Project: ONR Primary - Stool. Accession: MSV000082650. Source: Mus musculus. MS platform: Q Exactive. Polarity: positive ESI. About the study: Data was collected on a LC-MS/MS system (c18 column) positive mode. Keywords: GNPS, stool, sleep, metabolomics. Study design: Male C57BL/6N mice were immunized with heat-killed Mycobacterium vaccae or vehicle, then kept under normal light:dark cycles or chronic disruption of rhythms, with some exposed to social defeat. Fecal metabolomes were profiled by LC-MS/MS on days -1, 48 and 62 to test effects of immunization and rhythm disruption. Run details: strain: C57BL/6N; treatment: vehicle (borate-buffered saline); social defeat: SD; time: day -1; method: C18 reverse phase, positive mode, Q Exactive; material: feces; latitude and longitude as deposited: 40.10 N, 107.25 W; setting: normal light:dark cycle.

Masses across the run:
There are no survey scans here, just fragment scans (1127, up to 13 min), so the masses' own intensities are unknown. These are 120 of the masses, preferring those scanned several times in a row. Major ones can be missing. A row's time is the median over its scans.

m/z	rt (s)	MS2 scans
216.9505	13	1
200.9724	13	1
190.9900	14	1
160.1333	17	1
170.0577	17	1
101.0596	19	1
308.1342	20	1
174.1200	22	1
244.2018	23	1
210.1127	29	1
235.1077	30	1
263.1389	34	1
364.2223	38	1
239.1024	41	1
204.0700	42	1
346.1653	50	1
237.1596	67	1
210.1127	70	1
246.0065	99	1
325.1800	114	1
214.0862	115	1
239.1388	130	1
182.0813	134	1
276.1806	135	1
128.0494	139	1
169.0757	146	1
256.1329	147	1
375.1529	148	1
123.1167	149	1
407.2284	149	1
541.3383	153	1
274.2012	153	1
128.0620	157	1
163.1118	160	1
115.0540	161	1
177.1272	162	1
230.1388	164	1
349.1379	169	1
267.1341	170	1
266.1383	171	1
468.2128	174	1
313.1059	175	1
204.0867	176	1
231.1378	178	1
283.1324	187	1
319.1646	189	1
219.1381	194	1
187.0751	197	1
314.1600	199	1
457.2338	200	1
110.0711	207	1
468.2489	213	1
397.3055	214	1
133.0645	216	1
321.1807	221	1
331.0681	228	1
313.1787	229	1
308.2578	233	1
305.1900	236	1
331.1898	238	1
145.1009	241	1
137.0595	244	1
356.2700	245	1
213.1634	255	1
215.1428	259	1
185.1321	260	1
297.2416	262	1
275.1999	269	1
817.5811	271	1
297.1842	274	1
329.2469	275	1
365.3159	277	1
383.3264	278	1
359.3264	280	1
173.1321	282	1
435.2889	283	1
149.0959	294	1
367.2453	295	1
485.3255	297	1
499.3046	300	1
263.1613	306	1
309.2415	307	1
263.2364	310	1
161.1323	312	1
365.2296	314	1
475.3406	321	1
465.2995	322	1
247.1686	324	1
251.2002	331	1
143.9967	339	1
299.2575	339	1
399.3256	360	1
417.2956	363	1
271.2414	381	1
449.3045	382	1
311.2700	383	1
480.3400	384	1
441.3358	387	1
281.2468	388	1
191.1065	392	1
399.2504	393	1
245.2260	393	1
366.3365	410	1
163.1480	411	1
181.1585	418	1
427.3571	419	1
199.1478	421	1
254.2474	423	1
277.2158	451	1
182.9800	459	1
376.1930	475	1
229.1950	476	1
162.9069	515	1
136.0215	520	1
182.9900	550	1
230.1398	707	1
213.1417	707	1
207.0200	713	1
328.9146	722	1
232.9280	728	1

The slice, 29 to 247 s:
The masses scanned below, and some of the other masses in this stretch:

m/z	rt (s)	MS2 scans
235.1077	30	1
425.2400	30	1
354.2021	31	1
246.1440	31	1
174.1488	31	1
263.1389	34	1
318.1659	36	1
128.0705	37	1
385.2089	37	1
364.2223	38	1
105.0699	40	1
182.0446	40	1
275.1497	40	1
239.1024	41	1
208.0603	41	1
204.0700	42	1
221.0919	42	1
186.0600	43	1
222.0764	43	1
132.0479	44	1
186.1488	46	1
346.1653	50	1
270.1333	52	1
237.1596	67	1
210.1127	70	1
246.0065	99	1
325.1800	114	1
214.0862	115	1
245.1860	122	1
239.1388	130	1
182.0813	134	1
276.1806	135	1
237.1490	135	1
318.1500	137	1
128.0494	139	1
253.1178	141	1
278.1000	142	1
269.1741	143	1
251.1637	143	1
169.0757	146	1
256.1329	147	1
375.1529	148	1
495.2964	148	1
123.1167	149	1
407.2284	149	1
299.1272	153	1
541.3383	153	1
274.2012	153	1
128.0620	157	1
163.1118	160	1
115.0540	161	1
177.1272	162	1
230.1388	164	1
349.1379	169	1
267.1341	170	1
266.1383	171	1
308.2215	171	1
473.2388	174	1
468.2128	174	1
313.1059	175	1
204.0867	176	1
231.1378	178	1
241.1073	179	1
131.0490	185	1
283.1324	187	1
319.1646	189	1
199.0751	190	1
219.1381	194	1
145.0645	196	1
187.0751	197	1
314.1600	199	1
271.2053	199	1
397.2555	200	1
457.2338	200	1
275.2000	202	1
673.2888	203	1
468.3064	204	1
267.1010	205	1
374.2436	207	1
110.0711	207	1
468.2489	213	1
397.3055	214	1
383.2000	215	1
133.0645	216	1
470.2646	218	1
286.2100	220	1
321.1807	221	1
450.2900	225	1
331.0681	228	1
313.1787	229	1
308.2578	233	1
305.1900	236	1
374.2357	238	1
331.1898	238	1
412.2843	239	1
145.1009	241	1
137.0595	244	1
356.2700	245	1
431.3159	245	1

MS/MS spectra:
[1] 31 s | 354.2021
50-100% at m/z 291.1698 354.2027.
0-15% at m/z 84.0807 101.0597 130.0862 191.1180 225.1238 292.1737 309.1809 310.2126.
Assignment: Best ion formula, uncertain: C17H28N3O5+.
Peaks: m/z 84.0807 C5H10N+; m/z 101.0597 C5H9O2+; m/z 130.0862 C6H12NO2+; m/z 191.1180 C11H15N2O+; m/z 225.1238 C11H17N2O3+; m/z 291.1698 C16H23N2O3+ loss of CH5NO2; m/z 309.1809 C16H25N2O4+ loss of CH3NO; m/z 310.2126 C16H28N3O3+ loss of CO2; m/z 354.2027 C17H28N3O5+ precursor

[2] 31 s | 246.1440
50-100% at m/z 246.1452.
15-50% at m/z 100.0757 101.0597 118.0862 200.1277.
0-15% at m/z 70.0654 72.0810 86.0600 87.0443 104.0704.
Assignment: Ion formula C10H20N3O4+; adduct and structure open.
Peaks: m/z 70.0654 C4H8N+; m/z 72.0810 C4H10N+; m/z 86.0600 C4H8NO+; m/z 87.0443 C4H7O2+; m/z 100.0757 C5H10NO+; m/z 101.0597 C5H9O2+; m/z 104.0704 C4H10NO2+; m/z 118.0862 C5H12NO2+; m/z 246.1452 C10H20N3O4+ precursor

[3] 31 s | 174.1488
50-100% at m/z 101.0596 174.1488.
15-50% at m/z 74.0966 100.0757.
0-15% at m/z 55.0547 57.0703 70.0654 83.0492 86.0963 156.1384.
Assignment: Ion C9H20NO2+, likely [M+H]+ of C9H19NO2; structure open.
Peaks: m/z 55.0547 C4H7+; m/z 57.0703 C4H9+; m/z 70.0654 C4H8N+; m/z 74.0966 C4H12N+; m/z 83.0492 C5H7O+; m/z 86.0963 C5H12N+ loss of C4H8O2; m/z 100.0757 C5H10NO+ loss of C4H10O; m/z 101.0596 C5H9O2+ loss of C4H11N; m/z 156.1384 C9H18NO+ loss of H2O; m/z 174.1488 C9H20NO2+ precursor

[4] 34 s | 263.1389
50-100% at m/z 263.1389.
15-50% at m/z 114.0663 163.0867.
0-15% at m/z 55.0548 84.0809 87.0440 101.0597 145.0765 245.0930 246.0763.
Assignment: Ion formula C14H19N2O3+; adduct and structure open. Another ion of the same compound would help confirm this.
Peaks: m/z 55.0548 C4H7+; m/z 84.0809 C5H10N+; m/z 87.0440 C4H7O2+; m/z 101.0597 C5H9O2+; m/z 145.0765 C9H9N2+; m/z 163.0867 C9H11N2O+; m/z 263.1389 C14H19N2O3+ precursor

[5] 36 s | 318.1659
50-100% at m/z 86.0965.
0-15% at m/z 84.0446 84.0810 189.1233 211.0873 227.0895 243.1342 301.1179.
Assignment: Ion C13H24N3O6+, likely [M+H]+ of C13H23N3O6; structure open.
Chance of each structure for C13H23N3O6 [M+H]+: gamma-Glu-Leu-Gly, CC(C)CC(NC(=O)CCC(N)C(=O)O)C(=O)NCC(=O)O (17%); something else (83%)
Peaks: m/z 84.0446 C4H6NO+; m/z 84.0810 C5H10N+; m/z 86.0965 C5H12N+; m/z 189.1233 C8H17N2O3+; m/z 243.1342 C11H19N2O4+ loss of C2H5NO2

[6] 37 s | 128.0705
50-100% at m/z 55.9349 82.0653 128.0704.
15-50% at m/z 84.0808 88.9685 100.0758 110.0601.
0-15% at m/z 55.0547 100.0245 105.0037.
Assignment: Ion formula C6H10NO2+; adduct and structure open. This scan alone may not settle the call.
Peaks: m/z 55.0547 C4H7+ loss of C2H3NO2; m/z 82.0653 C5H8N+ loss of CH2O2; m/z 84.0808 C5H10N+ loss of CO2; m/z 100.0758 C5H10NO+ loss of CO; m/z 110.0601 C6H8NO+ loss of H2O; m/z 128.0704 C6H10NO2+ precursor

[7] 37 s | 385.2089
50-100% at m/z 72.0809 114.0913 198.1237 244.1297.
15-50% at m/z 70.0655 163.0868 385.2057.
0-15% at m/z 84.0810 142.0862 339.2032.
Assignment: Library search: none. No formula scored well. Neutral losses: CH2O2 to 339.2032. Fragments with one fitting formula: 142.0862 C7H12NO2+, 114.0913 C6H12NO+, 84.0810 C5H10N+, 72.0809 C4H10N+, 70.0655 C4H8N+.

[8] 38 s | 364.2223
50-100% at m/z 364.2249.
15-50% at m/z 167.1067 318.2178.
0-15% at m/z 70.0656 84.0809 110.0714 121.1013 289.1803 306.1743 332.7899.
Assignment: Best ion formula, uncertain: C19H30N3O4+.
Peaks: m/z 70.0656 C4H8N+; m/z 84.0809 C5H10N+; m/z 110.0714 C5H8N3+; m/z 121.1013 C9H13+; m/z 167.1067 C10H15O2+; m/z 289.1803 C18H25O3+ loss of CH5N3O; m/z 318.2178 C18H28N3O2+ loss of CH2O2; m/z 364.2249 C19H30N3O4+ precursor

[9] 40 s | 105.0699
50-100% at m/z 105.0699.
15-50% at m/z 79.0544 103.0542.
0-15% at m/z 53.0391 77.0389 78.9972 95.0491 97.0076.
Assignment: Ion formula C8H9+; adduct and structure open.

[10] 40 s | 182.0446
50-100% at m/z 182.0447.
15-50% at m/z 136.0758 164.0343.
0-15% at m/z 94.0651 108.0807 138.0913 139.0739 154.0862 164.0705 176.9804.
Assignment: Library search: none. No formula scored well. Neutral losses: H2O to 164.0343. Fragments with one fitting formula: 94.0651 C6H8N+.

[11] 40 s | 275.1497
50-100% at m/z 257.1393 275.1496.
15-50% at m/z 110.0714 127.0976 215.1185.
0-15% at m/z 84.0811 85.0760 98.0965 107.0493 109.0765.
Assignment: Ion formula C14H19N4O2+; adduct and structure open.
Peaks: m/z 84.0811 C5H10N+; m/z 85.0760 C4H9N2+; m/z 98.0965 C6H12N+; m/z 107.0493 C7H7O+; m/z 109.0765 C6H9N2+; m/z 110.0714 C5H8N3+; m/z 127.0976 C5H11N4+; m/z 215.1185 C13H15N2O+ loss of CH4N2O; m/z 257.1393 C14H17N4O+ loss of H2O; m/z 275.1496 C14H19N4O2+ precursor

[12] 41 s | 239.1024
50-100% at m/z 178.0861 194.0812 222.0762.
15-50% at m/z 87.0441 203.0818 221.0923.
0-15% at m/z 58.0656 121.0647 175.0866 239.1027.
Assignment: Ion formula C11H15N2O4+; adduct and structure open.
Chance of each structure for C11H14N2O4 [M+H]+: Nc1ccc(O)c(C(=O)NCCCC(=O)O)c1 (in silico) (15%); something else (85%)
Peaks: m/z 58.0656 C3H8N+; m/z 87.0441 C4H7O2+; m/z 121.0647 C8H9O+; m/z 175.0866 C10H11N2O+ loss of CH2O2 + H2O; m/z 178.0861 C10H12NO2+ loss of CH3NO2; m/z 194.0812 C10H12NO3+ loss of CH3NO; m/z 203.0818 C11H11N2O2+ loss of 2 H2O; m/z 221.0923 C11H13N2O3+ loss of H2O; m/z 222.0762 C11H12NO4+ loss of NH3; m/z 239.1027 C11H15N2O4+ precursor

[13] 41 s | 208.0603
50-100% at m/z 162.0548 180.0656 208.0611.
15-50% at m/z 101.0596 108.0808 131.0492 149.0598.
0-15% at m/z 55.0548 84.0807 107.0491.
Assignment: Ion formula C10H10NO4+; adduct and structure open.
Peaks: m/z 55.0548 C4H7+; m/z 107.0491 C7H7O+; m/z 108.0808 C7H10N+ loss of C3O4; m/z 131.0492 C9H7O+ loss of CH3NO3; m/z 149.0598 C9H9O2+ loss of CHNO2; m/z 162.0548 C9H8NO2+ loss of CH2O2; m/z 180.0656 C9H10NO3+ loss of CO; m/z 208.0611 C10H10NO4+ precursor

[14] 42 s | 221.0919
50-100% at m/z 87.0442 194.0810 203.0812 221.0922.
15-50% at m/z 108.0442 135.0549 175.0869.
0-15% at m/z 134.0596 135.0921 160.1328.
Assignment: Ion formula C11H13N2O3+; adduct and structure open.
Peaks: m/z 87.0442 C4H7O2+; m/z 108.0442 C6H6NO+; m/z 134.0596 C8H8NO+ loss of C3H5NO2; m/z 135.0549 C7H7N2O+ loss of C4H6O2; m/z 135.0921 C8H11N2+ loss of C3H2O3; m/z 175.0869 C10H11N2O+ loss of CH2O2; m/z 194.0810 C10H12NO3+ loss of HCN; m/z 203.0812 C11H11N2O2+ loss of H2O; m/z 221.0922 C11H13N2O3+ precursor

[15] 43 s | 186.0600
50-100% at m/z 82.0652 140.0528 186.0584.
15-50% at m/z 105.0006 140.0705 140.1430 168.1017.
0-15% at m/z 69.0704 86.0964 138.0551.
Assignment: Ion C8H12NO2S+, likely [M+H]+ of C8H11NO2S; structure open. Likely class: Carboxylic acids and derivatives.
Peaks: m/z 69.0704 C5H9+; m/z 82.0652 C5H8N+; m/z 86.0964 C5H12N+ loss of C3O2S; m/z 105.0006 C3H5O2S+ loss of C5H7N; m/z 138.0551 C7H8NO2+ loss of CH4S; m/z 140.0528 C7H10NS+ loss of CH2O2; m/z 140.0705 C7H10NO2+ loss of CH2S; m/z 186.0584 C8H12NO2S+ precursor

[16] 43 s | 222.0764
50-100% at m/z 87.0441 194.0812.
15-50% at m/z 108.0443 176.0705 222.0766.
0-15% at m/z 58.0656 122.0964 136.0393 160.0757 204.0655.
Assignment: Ion formula C11H12NO4+; adduct and structure open.
Peaks: m/z 58.0656 C3H8N+; m/z 87.0441 C4H7O2+; m/z 108.0443 C6H6NO+; m/z 122.0964 C8H12N+ loss of C3O4; m/z 136.0393 C7H6NO2+ loss of C4H6O2; m/z 160.0757 C10H10NO+ loss of CH2O3; m/z 176.0705 C10H10NO2+ loss of CH2O2; m/z 194.0812 C10H12NO3+ loss of CO; m/z 204.0655 C11H10NO3+ loss of H2O; m/z 222.0766 C11H12NO4+ precursor

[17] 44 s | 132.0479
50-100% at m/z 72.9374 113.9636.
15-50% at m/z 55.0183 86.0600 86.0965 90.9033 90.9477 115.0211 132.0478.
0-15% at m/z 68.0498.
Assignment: Best ion formula, uncertain: C5H10NOS+. This scan alone may not settle the call. Much of the strong signal is not assigned to this ion.

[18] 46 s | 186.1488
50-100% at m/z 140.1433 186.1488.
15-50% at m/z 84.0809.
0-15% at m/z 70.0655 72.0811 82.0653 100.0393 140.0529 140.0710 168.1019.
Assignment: Ion C10H20NO2+, likely [M+H]+ of C10H19NO2; structure open. Likely class: Carboxylic acids and derivatives.
Peaks: m/z 70.0655 C4H8N+; m/z 72.0811 C4H10N+; m/z 82.0653 C5H8N+; m/z 84.0809 C5H10N+; m/z 100.0393 C4H6NO2+ loss of C6H14; m/z 140.1433 C9H18N+ loss of CH2O2; m/z 186.1488 C10H20NO2+ precursor

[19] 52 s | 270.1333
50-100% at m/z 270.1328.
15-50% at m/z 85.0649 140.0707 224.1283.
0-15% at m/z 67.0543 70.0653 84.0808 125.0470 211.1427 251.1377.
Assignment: Best ion formula, uncertain: C13H20NO5+.
Peaks: m/z 67.0543 C5H7+; m/z 70.0653 C4H8N+; m/z 84.0808 C5H10N+; m/z 85.0649 C5H9O+; m/z 140.0707 C7H10NO2+; m/z 224.1283 C12H18NO3+ loss of CH2O2; m/z 270.1328 C13H20NO5+ precursor

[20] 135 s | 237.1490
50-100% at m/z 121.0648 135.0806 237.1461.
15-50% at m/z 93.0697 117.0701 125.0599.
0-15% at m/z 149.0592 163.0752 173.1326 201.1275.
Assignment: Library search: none. No formula scored well. Neutral losses: 2 H2O to 201.1275, CH2O2 + H2O to 173.1326. Fragments with one fitting formula: 173.1326 C13H17+, 135.0806 C9H11O+, 125.0599 C7H9O2+, 121.0648 C8H9O+, 117.0701 C9H9+, 93.0697 C7H9+.

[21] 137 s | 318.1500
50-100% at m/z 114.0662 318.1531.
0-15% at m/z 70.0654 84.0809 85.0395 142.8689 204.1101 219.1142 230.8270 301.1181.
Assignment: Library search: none. No formula scored well. Fragments with one fitting formula: 114.0662 C4H8N3O+, 85.0395 C3H5N2O+, 84.0809 C5H10N+, 70.0654 C4H8N+.

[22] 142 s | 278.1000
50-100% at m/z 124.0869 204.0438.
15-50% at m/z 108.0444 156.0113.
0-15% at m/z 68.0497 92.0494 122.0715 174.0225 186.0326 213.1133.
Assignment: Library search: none. No formula scored well. Fragments with one fitting formula: 124.0869 C6H10N3+, 108.0444 C6H6NO+.

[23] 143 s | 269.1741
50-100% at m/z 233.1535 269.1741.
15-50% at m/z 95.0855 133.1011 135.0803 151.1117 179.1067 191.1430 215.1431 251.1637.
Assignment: Ion C15H25O4+, likely [M+H]+ of C15H24O4; structure open.
Chance of each structure for C15H24O4 [M+H]+: Deoxydihydro-artemisinin, CC1CCC2C(C)C(O)OC3OC4(C)CCC1C32O4 (10%); CC1CCC2C(C)COC3OC4(C)CCC1C32OO4 (3%); something else (87%)
Peaks: m/z 95.0855 C7H11+; m/z 133.1011 C10H13+; m/z 135.0803 C9H11O+; m/z 151.1117 C10H15O+; m/z 179.1067 C11H15O2+ loss of C4H10O2; m/z 191.1430 C13H19O+ loss of C2H6O3; m/z 215.1431 C15H19O+ loss of 3 H2O; m/z 233.1535 C15H21O2+ loss of 2 H2O; m/z 251.1637 C15H23O3+ loss of H2O; m/z 269.1741 C15H25O4+ precursor

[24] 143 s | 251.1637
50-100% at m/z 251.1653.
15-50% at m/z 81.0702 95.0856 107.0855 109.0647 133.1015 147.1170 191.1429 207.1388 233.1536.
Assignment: Comes out with scan 23, and together they fit one molecule, C15H24O4, as [M+H]+ there and [M+H-H2O]+ here. That would make the ion C15H23O3+.
Peaks: m/z 81.0702 C6H9+; m/z 95.0856 C7H11+; m/z 107.0855 C8H11+; m/z 109.0647 C7H9O+; m/z 133.1015 C10H13+; m/z 147.1170 C11H15+; m/z 191.1429 C13H19O+ loss of C2H4O2; m/z 207.1388 C13H19O2+ loss of C2H4O; m/z 233.1536 C15H21O2+ loss of H2O; m/z 251.1653 C15H23O3+ precursor

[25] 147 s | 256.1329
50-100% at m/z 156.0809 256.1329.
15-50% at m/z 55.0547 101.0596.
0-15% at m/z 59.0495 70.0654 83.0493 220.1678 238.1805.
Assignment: Ion C16H18NO2+, likely [M]+ of C16H18NO2; structure open. Likely class: Pyridines and derivatives.
Chance of each structure for C16H18NO2 [M]+: O=C(O)CCCC[n+]1ccc(-c2ccccc2)cc1 (in silico) (18%); O=C(O)CCCC[n+]1cccc(-c2ccccc2)c1 (in silico) (3%); something else (79%)
Peaks: m/z 55.0547 C4H7+; m/z 70.0654 C4H8N+; m/z 83.0493 C5H7O+; m/z 101.0596 C5H9O2+; m/z 156.0809 C11H10N+; m/z 256.1329 C16H18NO2+ precursor

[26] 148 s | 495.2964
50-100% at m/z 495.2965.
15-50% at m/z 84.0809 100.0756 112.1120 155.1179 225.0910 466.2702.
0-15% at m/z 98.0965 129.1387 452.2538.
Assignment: Ion C28H39N4O4+, likely [M+H]+ of C28H38N4O4; structure open.
Chance of each structure for C28H38N4O4 [M+H]+: O=C1CC2NCCCNCCCCN(CCCN1)C(=O)CCc1ccc(O)c(c1)Oc1ccc2cc1 (in silico) (17%); O=C1CC2NCCCNCCCCN(CCCN1)C(=O)C(Cc1ccc(O)cc1)c1cc2ccc1O (in silico) (3%); something else (80%)
Peaks: m/z 84.0809 C5H10N+; m/z 98.0965 C6H12N+; m/z 100.0756 C5H10NO+; m/z 112.1120 C7H14N+; m/z 129.1387 C7H17N2+; m/z 155.1179 C8H15N2O+; m/z 225.0910 C15H13O2+; m/z 452.2538 C26H34N3O4+ loss of C2H5N; m/z 466.2702 C27H36N3O4+ loss of CH3N; m/z 495.2965 C28H39N4O4+ precursor

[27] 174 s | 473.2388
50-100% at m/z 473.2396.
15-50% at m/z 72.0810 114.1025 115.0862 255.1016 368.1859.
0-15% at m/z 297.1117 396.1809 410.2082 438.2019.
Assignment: Ion C24H33N4O6+, likely [M+H]+ of C24H32N4O6; structure open. This scan alone may not settle the call.
Peaks: m/z 72.0810 C4H10N+; m/z 114.1025 C5H12N3+; m/z 115.0862 C5H11N2O+; m/z 255.1016 C16H15O3+; m/z 297.1117 C18H17O4+; m/z 368.1859 C22H26NO4+; m/z 396.1809 C23H26NO5+ loss of CH7N3O; m/z 410.2082 C23H28N3O4+ loss of CH5NO2; m/z 438.2019 C24H28N3O5+ loss of H2O + NH3; m/z 473.2396 C24H33N4O6+ precursor

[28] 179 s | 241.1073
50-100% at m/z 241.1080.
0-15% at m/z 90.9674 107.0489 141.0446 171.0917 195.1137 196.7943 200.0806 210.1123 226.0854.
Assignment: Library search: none. Tentative formulas, best first: C13H13N4O+, score 0.24. Fragments with one fitting formula: 171.0917 C11H11N2+, 141.0446 C9H5N2+, 107.0489 C7H7O+.

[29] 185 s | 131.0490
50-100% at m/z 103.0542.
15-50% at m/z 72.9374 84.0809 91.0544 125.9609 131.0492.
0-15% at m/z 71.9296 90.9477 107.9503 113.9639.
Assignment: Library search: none. No formula scored well. Neutral losses: CO to 103.0542. Fragments with one fitting formula: 103.0542 C8H7+, 91.0544 C7H7+, 84.0809 C5H10N+.

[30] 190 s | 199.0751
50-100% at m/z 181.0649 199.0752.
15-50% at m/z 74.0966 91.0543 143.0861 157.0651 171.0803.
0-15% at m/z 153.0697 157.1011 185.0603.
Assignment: Best ion formula, uncertain: C13H11O2+.
Chance of each structure for C13H10O2 [M+H]+: 2-benzylcyclohexa-2,5-diene-1,4-dione, O=C1C=CC(=O)C(Cc2ccccc2)=C1 (9%); Xanthydrol, OC1c2ccccc2Oc2ccccc21 (8%); O=C1C=CC(=O)C2=C1C1C=CC2C12CC2 (4%); something else (79%)
Peaks: m/z 91.0543 C7H7+; m/z 143.0861 C11H11+ loss of C2O2; m/z 153.0697 C12H9+ loss of CH2O2; m/z 157.0651 C11H9O+ loss of C2H2O; m/z 171.0803 C12H11O+ loss of CO; m/z 181.0649 C13H9O+ loss of H2O; m/z 185.0603 C12H9O2+ loss of CH2; m/z 199.0752 C13H11O2+ precursor

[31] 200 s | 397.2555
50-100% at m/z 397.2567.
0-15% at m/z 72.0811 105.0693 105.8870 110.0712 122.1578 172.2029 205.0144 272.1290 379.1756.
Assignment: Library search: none. Tentative formulas, best first: C18H33N6O4+, score 0.10. Fragments with one fitting formula: 110.0712 C5H8N3+, 105.0693 C8H9+, 72.0811 C4H10N+.

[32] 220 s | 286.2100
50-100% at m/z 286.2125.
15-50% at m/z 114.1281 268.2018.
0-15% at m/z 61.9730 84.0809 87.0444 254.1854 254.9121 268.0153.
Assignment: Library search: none. No formula scored well. Fragments with one fitting formula: 114.1281 C7H16N+, 84.0809 C5H10N+.

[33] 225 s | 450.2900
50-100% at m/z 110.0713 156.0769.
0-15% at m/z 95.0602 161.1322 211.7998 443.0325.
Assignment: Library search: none. No formula scored well. Fragments with one fitting formula: 156.0769 C6H10N3O2+, 110.0713 C5H8N3+, 95.0602 C5H7N2+.

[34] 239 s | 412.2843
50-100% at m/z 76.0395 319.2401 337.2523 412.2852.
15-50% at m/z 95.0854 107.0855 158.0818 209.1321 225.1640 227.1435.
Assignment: Ion C26H38NO3+, likely [M+H-2H2O]+ of C26H41NO5; structure open. Likely class: Steroids and steroid derivatives.
Peaks: m/z 76.0395 C2H6NO2+; m/z 95.0854 C7H11+; m/z 107.0855 C8H11+; m/z 158.0818 C7H12NO3+; m/z 209.1321 C16H17+; m/z 225.1640 C17H21+; m/z 227.1435 C16H19O+; m/z 337.2523 C24H33O+ loss of C2H5NO2; m/z 412.2852 C26H38NO3+ precursor

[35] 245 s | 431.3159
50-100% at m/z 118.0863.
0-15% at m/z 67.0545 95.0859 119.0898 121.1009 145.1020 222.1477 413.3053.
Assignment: Best ion formula, uncertain: C27H43O4+. Another ion of the same compound would help confirm this. Much of the strong signal is not assigned to this ion.

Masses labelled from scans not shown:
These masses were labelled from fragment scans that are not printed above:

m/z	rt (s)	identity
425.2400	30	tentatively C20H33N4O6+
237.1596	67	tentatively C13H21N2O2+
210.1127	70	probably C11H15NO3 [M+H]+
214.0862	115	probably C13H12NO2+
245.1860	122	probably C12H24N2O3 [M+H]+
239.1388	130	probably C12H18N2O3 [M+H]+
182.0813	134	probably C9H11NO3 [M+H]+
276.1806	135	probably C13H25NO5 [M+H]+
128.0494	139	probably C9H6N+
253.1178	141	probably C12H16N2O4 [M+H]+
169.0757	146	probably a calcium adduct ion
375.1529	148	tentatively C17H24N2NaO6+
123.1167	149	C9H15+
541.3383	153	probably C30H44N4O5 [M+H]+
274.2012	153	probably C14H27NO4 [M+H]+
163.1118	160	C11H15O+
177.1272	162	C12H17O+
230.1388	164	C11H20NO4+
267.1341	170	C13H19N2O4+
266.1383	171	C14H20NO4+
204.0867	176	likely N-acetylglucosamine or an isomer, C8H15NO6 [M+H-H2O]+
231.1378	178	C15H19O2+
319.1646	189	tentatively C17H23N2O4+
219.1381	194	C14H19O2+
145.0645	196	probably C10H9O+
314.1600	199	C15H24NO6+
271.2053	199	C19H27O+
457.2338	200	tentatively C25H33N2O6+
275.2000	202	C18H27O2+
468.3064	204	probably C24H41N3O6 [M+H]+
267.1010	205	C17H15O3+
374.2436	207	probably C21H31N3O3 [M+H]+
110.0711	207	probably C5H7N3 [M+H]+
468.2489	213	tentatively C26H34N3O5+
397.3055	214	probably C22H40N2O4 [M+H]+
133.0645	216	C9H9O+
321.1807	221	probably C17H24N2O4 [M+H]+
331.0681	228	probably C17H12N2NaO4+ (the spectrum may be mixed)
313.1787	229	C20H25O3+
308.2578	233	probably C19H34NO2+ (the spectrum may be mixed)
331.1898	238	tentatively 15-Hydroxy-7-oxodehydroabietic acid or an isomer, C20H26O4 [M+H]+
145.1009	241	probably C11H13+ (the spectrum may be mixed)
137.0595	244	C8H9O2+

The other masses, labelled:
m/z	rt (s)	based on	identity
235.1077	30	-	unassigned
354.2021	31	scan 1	tentatively C17H28N3O5+
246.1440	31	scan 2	C10H20N3O4+
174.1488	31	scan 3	probably C9H19NO2 [M+H]+
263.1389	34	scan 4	probably C14H19N2O3+
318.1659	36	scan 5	probably C13H23N3O6 [M+H]+
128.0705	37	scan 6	probably C6H10NO2+
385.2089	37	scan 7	unassigned
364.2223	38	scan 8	tentatively C19H30N3O4+
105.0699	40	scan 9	probably C8H9+
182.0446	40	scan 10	unassigned
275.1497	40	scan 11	C14H19N4O2+
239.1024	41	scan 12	C11H15N2O4+
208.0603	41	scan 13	C10H10NO4+
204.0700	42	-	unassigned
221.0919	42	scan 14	C11H13N2O3+
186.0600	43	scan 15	probably C8H11NO2S [M+H]+
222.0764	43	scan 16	C11H12NO4+
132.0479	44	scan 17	tentatively C5H10NOS+ (the spectrum may be mixed)
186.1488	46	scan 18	probably C10H19NO2 [M+H]+
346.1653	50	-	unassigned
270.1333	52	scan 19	tentatively C13H20NO5+
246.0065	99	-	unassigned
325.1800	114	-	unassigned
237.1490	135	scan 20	unassigned
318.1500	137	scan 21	unassigned
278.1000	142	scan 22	unassigned
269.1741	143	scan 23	probably C15H24O4 [M+H]+
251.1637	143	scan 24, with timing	probably [M+H-H2O]+ of the molecule that gives 269.1741 (C15H24O4)
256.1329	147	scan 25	probably C16H18NO2 [M]+
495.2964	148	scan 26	probably C28H38N4O4 [M+H]+
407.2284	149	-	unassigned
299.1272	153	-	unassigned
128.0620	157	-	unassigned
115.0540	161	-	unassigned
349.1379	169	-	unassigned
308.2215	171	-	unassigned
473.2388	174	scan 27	probably C24H32N4O6 [M+H]+
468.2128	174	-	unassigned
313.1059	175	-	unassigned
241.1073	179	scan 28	unassigned
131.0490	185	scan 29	unassigned
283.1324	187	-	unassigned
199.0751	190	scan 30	tentatively C13H11O2+
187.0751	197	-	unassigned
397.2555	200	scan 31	unassigned
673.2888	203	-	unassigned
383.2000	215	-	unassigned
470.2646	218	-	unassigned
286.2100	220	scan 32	unassigned
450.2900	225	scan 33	unassigned
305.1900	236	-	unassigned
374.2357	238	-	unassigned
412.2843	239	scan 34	probably C26H41NO5 [M+H-2H2O]+
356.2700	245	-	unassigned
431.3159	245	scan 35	tentatively C27H43O4+ (the spectrum may be mixed)

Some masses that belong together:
- At 143 s, 2 masses probably come from one molecule, C15H24O4: 269.1741 [M+H]+ and 251.1637 [M+H-H2O]+.